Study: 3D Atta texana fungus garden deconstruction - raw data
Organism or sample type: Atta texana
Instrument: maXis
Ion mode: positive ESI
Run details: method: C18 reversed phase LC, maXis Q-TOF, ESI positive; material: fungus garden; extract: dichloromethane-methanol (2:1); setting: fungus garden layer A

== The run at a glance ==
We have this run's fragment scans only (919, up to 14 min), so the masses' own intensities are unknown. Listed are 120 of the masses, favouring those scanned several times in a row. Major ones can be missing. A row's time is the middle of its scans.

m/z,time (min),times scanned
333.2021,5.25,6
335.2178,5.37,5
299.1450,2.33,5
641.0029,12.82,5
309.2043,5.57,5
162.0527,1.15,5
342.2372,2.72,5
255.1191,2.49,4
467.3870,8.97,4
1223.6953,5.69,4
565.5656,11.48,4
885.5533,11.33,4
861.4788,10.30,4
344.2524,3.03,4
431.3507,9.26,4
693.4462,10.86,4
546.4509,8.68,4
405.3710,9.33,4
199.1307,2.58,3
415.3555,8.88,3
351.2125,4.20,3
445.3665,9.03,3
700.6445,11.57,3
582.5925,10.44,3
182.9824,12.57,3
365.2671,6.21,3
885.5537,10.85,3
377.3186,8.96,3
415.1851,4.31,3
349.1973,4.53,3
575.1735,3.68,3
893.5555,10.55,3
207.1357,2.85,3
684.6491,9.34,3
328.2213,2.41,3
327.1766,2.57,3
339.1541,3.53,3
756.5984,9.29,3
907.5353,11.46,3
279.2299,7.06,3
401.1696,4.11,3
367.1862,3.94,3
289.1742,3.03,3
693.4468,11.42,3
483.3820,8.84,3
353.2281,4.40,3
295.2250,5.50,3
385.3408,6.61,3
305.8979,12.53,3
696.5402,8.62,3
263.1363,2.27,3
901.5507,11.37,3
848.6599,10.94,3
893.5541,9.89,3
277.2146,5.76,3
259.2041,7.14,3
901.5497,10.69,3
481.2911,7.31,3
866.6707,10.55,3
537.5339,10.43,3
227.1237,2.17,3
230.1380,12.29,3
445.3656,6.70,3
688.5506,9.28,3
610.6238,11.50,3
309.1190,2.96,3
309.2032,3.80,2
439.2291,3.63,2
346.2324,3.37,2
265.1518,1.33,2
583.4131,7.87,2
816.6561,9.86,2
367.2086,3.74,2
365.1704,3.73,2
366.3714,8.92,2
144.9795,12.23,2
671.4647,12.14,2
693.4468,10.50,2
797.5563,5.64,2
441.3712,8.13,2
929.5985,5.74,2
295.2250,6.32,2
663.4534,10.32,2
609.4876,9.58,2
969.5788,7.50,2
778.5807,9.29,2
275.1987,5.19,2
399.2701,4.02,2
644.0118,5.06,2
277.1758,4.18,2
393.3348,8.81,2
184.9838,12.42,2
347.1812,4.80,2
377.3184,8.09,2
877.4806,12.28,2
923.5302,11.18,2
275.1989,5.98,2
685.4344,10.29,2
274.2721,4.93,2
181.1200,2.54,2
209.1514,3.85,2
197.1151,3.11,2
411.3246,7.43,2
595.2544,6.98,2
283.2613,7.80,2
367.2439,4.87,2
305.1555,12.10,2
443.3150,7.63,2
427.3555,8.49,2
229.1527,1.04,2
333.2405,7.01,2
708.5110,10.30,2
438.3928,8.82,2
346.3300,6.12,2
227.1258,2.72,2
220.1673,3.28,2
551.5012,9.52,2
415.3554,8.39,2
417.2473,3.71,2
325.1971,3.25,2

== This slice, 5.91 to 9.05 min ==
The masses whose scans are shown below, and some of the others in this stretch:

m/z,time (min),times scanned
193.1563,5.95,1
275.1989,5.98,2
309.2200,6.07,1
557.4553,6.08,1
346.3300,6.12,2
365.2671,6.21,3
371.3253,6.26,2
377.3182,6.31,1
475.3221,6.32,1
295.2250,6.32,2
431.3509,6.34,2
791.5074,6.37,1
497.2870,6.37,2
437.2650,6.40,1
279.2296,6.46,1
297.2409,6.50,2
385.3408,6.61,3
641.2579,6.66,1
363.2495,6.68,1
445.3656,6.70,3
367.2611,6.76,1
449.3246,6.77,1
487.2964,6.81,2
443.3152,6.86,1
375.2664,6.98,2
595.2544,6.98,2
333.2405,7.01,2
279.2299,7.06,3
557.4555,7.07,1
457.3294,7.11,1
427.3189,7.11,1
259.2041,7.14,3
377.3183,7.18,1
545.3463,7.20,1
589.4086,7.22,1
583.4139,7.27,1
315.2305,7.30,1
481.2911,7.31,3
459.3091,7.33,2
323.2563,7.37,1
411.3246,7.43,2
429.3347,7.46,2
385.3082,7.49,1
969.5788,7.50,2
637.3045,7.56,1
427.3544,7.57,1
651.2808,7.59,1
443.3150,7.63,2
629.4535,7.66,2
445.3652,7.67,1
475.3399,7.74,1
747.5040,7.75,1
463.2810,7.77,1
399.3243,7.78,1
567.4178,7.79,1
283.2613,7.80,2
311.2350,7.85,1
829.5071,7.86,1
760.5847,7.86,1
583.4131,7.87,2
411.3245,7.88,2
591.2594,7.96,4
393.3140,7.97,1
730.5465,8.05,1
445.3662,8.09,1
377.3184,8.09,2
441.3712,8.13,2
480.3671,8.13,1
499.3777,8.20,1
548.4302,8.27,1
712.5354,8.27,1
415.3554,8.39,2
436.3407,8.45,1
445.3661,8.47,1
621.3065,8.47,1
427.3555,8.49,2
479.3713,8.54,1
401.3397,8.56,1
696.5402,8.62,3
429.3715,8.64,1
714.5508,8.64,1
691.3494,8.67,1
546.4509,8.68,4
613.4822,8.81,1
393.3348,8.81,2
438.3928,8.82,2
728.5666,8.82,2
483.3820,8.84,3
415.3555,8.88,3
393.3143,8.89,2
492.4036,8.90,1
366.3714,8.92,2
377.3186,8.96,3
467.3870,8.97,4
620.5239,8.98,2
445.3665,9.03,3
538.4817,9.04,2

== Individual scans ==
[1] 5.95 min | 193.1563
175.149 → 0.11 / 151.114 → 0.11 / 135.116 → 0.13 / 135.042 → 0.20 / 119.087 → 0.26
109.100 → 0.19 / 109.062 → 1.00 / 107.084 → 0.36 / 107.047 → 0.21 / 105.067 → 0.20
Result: Tentative composition C11H22NaO+. Estimated probability 0.69.
Peaks:
- 109.100 = C8H13+
- 109.062 = C5H10NaO+
- 107.047 = C5H8NaO+

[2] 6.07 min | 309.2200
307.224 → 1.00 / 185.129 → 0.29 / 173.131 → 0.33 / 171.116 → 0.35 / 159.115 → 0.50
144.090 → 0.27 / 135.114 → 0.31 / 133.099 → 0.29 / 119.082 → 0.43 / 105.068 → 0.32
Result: Tentative composition C22H29O+. This ion alone may not settle the call. Much of the strong signal is not assigned to this ion.

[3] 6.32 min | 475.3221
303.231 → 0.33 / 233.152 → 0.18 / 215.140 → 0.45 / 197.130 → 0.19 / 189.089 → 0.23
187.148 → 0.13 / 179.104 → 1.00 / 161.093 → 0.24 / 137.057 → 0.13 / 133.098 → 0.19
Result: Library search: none. No confident formula.

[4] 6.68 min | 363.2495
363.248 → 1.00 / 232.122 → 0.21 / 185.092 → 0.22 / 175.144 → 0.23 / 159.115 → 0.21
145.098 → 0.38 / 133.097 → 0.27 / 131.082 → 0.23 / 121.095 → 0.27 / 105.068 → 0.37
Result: Tentative composition C20H36NaO4+.

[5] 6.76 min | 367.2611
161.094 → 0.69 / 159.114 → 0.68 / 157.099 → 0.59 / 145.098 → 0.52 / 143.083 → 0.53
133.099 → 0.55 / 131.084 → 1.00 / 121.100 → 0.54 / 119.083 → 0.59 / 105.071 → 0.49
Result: Tentative composition C25H35O2+. This scan alone may not settle the call. Much of the strong signal is not assigned to this ion.

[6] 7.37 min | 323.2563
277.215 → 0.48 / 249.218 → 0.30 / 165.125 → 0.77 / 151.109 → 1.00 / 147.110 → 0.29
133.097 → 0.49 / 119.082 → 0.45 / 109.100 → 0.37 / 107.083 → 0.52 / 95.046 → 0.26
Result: Tentative composition C20H35O3+. This scan alone may not settle the call. Much of the strong signal is not assigned to this ion.

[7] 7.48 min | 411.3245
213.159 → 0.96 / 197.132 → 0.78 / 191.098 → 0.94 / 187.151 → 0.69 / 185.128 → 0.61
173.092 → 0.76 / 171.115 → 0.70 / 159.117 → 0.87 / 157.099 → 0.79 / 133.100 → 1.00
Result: Tentative composition C28H43O2+. Much of the strong signal is not assigned to this ion.

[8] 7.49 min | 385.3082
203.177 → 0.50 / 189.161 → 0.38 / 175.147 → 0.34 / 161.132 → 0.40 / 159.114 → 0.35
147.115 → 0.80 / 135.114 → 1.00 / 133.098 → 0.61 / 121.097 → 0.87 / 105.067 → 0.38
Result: Composition C26H41O2+; not identified further. Much of the strong signal is not assigned to this ion.

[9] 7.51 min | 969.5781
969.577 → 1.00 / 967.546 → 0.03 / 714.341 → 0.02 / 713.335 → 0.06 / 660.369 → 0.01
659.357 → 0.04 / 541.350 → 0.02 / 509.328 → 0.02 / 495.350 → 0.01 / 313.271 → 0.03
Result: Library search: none. No confident formula.

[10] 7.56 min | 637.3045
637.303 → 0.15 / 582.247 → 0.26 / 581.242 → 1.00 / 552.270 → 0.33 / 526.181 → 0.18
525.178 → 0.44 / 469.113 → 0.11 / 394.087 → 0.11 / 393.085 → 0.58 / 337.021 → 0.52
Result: Tentative composition C33H51O8P2+. Estimated probability 0.58.
Peaks:
- 637.303 = C33H51O8P2+ precursor
- 581.242 = C29H43O8P2+
- 525.178 = C25H35O8P2+
- 393.085 = C15H23O8P2+
Candidates for C33H50O8P2 [M+H]+, with the chance of each:
- CC(C)(C)c1ccc(OP2(=O)OCC3(CO2)COP(=O)(Oc2ccc(C(C)(C)C)cc2C(C)(C)C)OC3)c(C(C)(C)C)c1: 47%
- none of these: 53%

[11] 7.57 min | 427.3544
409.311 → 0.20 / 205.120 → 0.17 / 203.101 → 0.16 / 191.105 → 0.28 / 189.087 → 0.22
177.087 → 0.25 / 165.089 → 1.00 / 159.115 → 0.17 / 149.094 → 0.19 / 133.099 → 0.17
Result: Tentative composition C29H47O2+. This scan alone may not settle the call. Much of the strong signal is not assigned to this ion.

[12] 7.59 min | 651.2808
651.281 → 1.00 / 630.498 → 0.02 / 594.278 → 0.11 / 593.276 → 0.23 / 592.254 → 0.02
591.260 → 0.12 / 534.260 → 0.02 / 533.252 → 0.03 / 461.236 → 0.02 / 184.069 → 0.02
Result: Tentative composition C37H39N4O7+. This scan alone may not settle the call. Estimated probability 0.72.
Peaks:
- 651.281 = C37H39N4O7+ precursor
- 593.276 = C35H37N4O5+
- 591.260 = C35H35N4O5+

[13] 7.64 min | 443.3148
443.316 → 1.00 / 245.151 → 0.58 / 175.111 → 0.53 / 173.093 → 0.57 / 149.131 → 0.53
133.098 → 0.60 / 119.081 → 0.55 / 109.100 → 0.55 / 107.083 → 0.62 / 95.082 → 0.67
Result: Composition C28H43O4+; not identified further. Much of the strong signal is not assigned to this ion.

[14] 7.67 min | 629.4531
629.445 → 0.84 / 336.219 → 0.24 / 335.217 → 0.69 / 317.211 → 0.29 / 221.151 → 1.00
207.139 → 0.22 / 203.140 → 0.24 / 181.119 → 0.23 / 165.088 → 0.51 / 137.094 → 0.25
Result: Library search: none. No confident formula.

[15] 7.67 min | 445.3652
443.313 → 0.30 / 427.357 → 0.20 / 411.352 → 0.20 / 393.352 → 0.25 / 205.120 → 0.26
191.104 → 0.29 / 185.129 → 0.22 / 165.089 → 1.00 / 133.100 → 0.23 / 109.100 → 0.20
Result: Tentative composition C29H49O3+. This scan alone may not settle the call. Much of the strong signal is not assigned to this ion.

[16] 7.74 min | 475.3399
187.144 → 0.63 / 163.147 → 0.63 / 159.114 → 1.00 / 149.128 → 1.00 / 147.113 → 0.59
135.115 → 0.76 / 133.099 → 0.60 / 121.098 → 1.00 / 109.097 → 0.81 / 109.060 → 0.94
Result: Tentative composition C29H47O5+. Much of the strong signal is not assigned to this ion.

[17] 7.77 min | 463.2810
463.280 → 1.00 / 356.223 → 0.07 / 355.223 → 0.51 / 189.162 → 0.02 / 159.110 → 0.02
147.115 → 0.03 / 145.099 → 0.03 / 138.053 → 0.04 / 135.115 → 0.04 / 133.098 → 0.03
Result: Tentative composition C28H40NaO4+. Estimated probability 0.60.
Peaks:
- 463.280 = C28H40NaO4+ precursor
- 355.223 = C21H32NaO3+

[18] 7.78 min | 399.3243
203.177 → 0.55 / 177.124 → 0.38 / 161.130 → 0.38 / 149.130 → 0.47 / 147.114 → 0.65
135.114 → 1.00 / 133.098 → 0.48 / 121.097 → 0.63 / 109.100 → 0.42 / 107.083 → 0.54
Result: Tentative composition C27H43O2+. This scan alone may not settle the call. Much of the strong signal is not assigned to this ion.

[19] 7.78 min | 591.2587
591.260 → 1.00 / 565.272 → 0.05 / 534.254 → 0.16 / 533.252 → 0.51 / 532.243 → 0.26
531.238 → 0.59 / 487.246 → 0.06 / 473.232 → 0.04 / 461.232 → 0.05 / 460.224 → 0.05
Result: C35H35N4O5+; most likely C35H34N4O5 as [M+H]+. No structure assigned. This scan alone may not settle the call. Estimated probability 0.71.
Peaks:
- 591.260 = C35H35N4O5+ precursor
- 533.252 = C33H33N4O3+
- 531.238 = C33H31N4O3+

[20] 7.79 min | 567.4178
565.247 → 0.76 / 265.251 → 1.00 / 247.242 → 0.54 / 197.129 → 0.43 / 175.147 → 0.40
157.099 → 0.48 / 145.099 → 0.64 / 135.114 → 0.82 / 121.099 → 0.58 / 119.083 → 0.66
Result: Composition C40H55O2+; not identified further. Much of the strong signal is not assigned to this ion.

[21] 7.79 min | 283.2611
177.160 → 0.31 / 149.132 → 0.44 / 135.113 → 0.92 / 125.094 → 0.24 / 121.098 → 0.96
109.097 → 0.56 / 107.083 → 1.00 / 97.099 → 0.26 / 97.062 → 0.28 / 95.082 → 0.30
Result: Composition C18H35O2+; not identified further. This scan alone may not settle the call. Much of the strong signal is not assigned to this ion.

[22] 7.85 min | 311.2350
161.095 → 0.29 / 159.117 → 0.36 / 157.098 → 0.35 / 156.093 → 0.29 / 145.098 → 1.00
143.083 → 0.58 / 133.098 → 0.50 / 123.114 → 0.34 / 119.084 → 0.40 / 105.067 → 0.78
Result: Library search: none. No confident formula. Low-mass fragments fit 159.117 C12H15+.

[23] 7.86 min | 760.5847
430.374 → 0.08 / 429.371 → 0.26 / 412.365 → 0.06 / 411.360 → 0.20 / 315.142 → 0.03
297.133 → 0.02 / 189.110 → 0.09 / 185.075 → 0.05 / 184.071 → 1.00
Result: Composition C42H83NO8P+; not identified further.

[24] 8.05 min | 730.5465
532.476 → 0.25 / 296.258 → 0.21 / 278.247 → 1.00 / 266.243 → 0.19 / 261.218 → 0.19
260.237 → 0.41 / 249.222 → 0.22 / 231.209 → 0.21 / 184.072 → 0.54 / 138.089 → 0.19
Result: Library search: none. No confident formula.

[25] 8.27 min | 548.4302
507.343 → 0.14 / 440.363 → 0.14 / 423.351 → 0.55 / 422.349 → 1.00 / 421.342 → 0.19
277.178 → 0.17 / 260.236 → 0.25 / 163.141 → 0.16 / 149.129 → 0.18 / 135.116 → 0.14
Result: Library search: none. No confident formula. Low-mass fragments fit 135.116 C10H15+.

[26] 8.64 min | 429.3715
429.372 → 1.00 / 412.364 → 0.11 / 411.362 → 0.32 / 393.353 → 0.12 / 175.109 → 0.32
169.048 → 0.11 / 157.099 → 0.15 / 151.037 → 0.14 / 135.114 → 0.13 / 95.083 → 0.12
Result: Composition C29H49O2+; not identified further. This scan alone may not settle the call.

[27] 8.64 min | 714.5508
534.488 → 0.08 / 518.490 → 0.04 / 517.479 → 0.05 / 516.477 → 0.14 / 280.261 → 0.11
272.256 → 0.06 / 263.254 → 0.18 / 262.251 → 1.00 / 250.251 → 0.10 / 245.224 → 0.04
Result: Tentative composition C40H76NO9+. This scan alone may not settle the call.

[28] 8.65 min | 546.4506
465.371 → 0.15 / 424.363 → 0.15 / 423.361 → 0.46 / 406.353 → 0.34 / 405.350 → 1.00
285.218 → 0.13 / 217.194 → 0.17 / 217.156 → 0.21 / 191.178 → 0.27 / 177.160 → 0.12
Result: C34H60NO4+; most likely C34H56O4 as [M+NH4]+. No structure assigned. Much of the strong signal is not assigned to this ion.

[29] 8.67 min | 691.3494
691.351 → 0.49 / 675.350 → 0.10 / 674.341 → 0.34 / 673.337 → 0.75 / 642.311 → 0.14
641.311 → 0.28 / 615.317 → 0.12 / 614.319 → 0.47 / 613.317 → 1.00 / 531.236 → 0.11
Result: Tentative composition C41H47N4O6+. Estimated probability 0.64.
Peaks:
- 691.351 = C41H47N4O6+ precursor
- 673.337 = C41H45N4O5+
- 641.311 = C40H41N4O4+
- 615.317 = C35H43N4O6+
- 613.317 = C39H41N4O3+
- 531.236 = C30H33N3O6+•

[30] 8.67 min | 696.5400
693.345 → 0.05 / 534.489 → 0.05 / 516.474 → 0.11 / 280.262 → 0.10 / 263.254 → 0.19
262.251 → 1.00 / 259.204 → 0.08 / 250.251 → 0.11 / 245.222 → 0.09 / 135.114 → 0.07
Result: Composition C40H74NO8+; not identified further. This scan alone may not settle the call.

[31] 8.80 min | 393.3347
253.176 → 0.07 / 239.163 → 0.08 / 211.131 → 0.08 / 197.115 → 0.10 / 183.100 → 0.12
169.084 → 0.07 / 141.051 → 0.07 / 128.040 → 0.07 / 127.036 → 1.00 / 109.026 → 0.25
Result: Tentative composition C25H45O3+. This scan alone may not settle the call. Much of the strong signal is not assigned to this ion.

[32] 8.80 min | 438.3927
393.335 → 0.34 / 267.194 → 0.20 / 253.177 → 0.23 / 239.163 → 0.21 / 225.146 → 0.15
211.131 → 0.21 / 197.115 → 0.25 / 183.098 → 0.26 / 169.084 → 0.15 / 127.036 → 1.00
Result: Tentative composition C27H52NO3+. This scan alone may not settle the call. Much of the strong signal is not assigned to this ion.

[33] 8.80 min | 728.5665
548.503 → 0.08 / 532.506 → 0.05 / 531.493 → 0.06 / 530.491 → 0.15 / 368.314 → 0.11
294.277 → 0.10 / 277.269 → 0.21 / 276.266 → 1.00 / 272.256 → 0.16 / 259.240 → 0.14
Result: Composition C41H78NO9+; not identified further. This scan alone may not settle the call.

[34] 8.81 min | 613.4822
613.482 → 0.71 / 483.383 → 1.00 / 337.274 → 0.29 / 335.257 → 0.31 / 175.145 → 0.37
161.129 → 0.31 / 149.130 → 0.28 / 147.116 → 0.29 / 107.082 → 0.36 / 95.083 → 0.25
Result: Tentative composition C39H65O5+.

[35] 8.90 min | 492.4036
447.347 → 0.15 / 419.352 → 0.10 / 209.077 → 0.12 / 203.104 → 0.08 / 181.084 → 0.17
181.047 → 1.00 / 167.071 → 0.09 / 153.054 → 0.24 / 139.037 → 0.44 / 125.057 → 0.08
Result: Tentative composition C30H54NO4+. Much of the strong signal is not assigned to this ion.

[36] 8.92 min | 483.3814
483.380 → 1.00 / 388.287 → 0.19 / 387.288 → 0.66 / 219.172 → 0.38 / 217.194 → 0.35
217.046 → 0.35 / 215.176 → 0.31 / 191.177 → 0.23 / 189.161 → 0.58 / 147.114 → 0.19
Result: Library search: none. No confident formula.

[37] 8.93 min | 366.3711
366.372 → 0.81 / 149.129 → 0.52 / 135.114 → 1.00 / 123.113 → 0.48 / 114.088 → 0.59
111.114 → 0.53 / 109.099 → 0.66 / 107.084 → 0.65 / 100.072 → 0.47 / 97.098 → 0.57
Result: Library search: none. No confident formula.

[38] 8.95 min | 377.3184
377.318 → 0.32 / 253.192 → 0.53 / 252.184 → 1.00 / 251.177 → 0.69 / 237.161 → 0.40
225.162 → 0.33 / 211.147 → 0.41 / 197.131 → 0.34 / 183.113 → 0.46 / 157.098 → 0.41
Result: Tentative composition C28H41+. This scan alone may not settle the call. Much of the strong signal is not assigned to this ion.

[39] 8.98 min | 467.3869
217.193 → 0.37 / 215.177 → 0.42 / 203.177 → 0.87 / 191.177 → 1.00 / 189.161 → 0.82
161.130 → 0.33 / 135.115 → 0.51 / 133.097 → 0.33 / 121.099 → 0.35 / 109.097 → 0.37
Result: Tentative composition C32H51O2+. This scan alone may not settle the call. Much of the strong signal is not assigned to this ion.

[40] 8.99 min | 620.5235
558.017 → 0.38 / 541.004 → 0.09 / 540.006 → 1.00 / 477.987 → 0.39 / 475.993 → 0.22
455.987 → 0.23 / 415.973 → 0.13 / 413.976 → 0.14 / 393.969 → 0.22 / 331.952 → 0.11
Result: Tentative composition C38H70NO5+. Much of the strong signal is not assigned to this ion.

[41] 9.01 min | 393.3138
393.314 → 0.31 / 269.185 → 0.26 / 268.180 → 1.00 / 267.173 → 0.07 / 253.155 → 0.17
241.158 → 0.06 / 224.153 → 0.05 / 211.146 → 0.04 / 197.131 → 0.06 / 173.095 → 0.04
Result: Tentative composition C28H41O+. This scan alone may not settle the call.

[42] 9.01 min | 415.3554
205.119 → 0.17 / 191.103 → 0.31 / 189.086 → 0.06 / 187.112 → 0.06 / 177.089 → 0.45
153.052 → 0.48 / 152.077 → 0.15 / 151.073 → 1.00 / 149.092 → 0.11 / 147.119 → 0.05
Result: Tentative composition C28H47O2+. This scan alone may not settle the call. Much of the strong signal is not assigned to this ion.

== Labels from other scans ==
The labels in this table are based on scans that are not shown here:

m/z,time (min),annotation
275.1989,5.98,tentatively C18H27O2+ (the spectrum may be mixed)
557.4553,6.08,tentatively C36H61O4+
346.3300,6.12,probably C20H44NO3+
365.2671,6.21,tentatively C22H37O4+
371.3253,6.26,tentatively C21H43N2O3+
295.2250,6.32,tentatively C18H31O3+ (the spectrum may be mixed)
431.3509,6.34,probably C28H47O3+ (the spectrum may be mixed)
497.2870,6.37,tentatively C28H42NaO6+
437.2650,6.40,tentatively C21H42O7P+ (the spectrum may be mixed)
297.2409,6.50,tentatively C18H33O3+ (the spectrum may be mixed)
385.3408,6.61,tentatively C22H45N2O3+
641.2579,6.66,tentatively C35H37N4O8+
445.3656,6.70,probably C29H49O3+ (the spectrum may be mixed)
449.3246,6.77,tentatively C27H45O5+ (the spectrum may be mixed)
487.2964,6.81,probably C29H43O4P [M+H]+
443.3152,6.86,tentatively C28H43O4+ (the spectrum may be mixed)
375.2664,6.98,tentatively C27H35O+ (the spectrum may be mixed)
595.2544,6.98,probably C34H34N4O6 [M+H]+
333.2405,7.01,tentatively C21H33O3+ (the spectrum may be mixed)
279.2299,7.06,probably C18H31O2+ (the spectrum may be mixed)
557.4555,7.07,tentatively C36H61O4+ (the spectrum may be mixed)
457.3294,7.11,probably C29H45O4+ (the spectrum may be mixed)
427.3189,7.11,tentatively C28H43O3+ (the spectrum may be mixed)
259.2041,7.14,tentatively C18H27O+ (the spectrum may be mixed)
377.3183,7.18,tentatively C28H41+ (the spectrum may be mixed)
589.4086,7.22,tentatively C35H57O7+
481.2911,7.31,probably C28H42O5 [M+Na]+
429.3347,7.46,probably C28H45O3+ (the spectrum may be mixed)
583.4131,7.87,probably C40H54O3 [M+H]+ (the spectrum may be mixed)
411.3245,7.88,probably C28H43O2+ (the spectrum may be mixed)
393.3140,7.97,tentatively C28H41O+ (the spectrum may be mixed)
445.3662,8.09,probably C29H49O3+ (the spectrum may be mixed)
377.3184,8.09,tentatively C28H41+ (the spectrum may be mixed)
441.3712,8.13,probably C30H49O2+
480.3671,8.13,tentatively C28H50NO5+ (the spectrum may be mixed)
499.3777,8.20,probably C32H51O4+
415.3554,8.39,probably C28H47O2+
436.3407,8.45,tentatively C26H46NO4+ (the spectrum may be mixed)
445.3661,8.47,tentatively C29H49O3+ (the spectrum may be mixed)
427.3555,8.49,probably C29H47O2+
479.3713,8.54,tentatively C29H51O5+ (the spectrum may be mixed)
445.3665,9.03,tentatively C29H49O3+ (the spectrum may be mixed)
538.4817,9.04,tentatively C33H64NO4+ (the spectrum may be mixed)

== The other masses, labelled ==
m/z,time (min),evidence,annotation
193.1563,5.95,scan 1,tentatively C11H22NaO+
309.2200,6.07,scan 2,tentatively C22H29O+ (the spectrum may be mixed)
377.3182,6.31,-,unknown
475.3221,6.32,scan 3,unknown
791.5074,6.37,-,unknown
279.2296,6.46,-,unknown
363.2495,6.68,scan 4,tentatively C20H36NaO4+
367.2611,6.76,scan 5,tentatively C25H35O2+ (the spectrum may be mixed)
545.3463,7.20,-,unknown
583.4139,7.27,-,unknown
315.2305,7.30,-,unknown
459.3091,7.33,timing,probably [M+H]+ of the molecule that gives 481.2911 (C28H42O5)
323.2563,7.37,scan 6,tentatively C20H35O3+ (the spectrum may be mixed)
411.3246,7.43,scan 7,tentatively C28H43O2+ (the spectrum may be mixed)
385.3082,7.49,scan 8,probably C26H41O2+ (the spectrum may be mixed)
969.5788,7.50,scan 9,unknown
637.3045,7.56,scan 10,tentatively C33H51O8P2+
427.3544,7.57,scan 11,tentatively C29H47O2+ (the spectrum may be mixed)
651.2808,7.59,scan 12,tentatively C37H39N4O7+
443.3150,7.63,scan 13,probably C28H43O4+ (the spectrum may be mixed)
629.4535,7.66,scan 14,unknown
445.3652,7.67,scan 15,tentatively C29H49O3+ (the spectrum may be mixed)
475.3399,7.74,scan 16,tentatively C29H47O5+ (the spectrum may be mixed)
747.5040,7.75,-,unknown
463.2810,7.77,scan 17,tentatively C28H40NaO4+
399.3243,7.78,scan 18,tentatively C27H43O2+ (the spectrum may be mixed)
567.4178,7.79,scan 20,probably C40H55O2+ (the spectrum may be mixed)
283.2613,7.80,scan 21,probably C18H35O2+ (the spectrum may be mixed)
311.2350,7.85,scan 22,unknown
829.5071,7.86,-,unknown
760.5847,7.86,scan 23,probably C42H83NO8P+
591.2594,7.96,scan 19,probably C35H34N4O5 [M+H]+
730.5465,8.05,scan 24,unknown
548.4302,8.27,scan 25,unknown
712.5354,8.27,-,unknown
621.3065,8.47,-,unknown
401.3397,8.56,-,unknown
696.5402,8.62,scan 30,probably C40H74NO8+
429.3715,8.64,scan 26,probably C29H49O2+
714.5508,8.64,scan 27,tentatively C40H76NO9+
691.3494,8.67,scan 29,tentatively C41H47N4O6+
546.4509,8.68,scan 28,probably C34H56O4 [M+NH4]+ (the spectrum may be mixed)
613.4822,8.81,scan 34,tentatively C39H65O5+
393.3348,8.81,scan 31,tentatively C25H45O3+ (the spectrum may be mixed)
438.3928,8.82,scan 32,tentatively C27H52NO3+ (the spectrum may be mixed)
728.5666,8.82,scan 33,probably C41H78NO9+
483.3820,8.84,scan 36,unknown
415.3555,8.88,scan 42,tentatively C28H47O2+ (the spectrum may be mixed)
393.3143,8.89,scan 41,tentatively C28H41O+
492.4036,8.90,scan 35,tentatively C30H54NO4+ (the spectrum may be mixed)
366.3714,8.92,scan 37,unknown
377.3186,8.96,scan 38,tentatively C28H41+ (the spectrum may be mixed)
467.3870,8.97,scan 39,tentatively C32H51O2+ (the spectrum may be mixed)
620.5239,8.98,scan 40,tentatively C38H70NO5+ (the spectrum may be mixed)

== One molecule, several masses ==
- At 7.31 min, 2 masses probably come from one molecule, C28H42O5: 481.2911 [M+Na]+ and 459.3091 [M+H]+.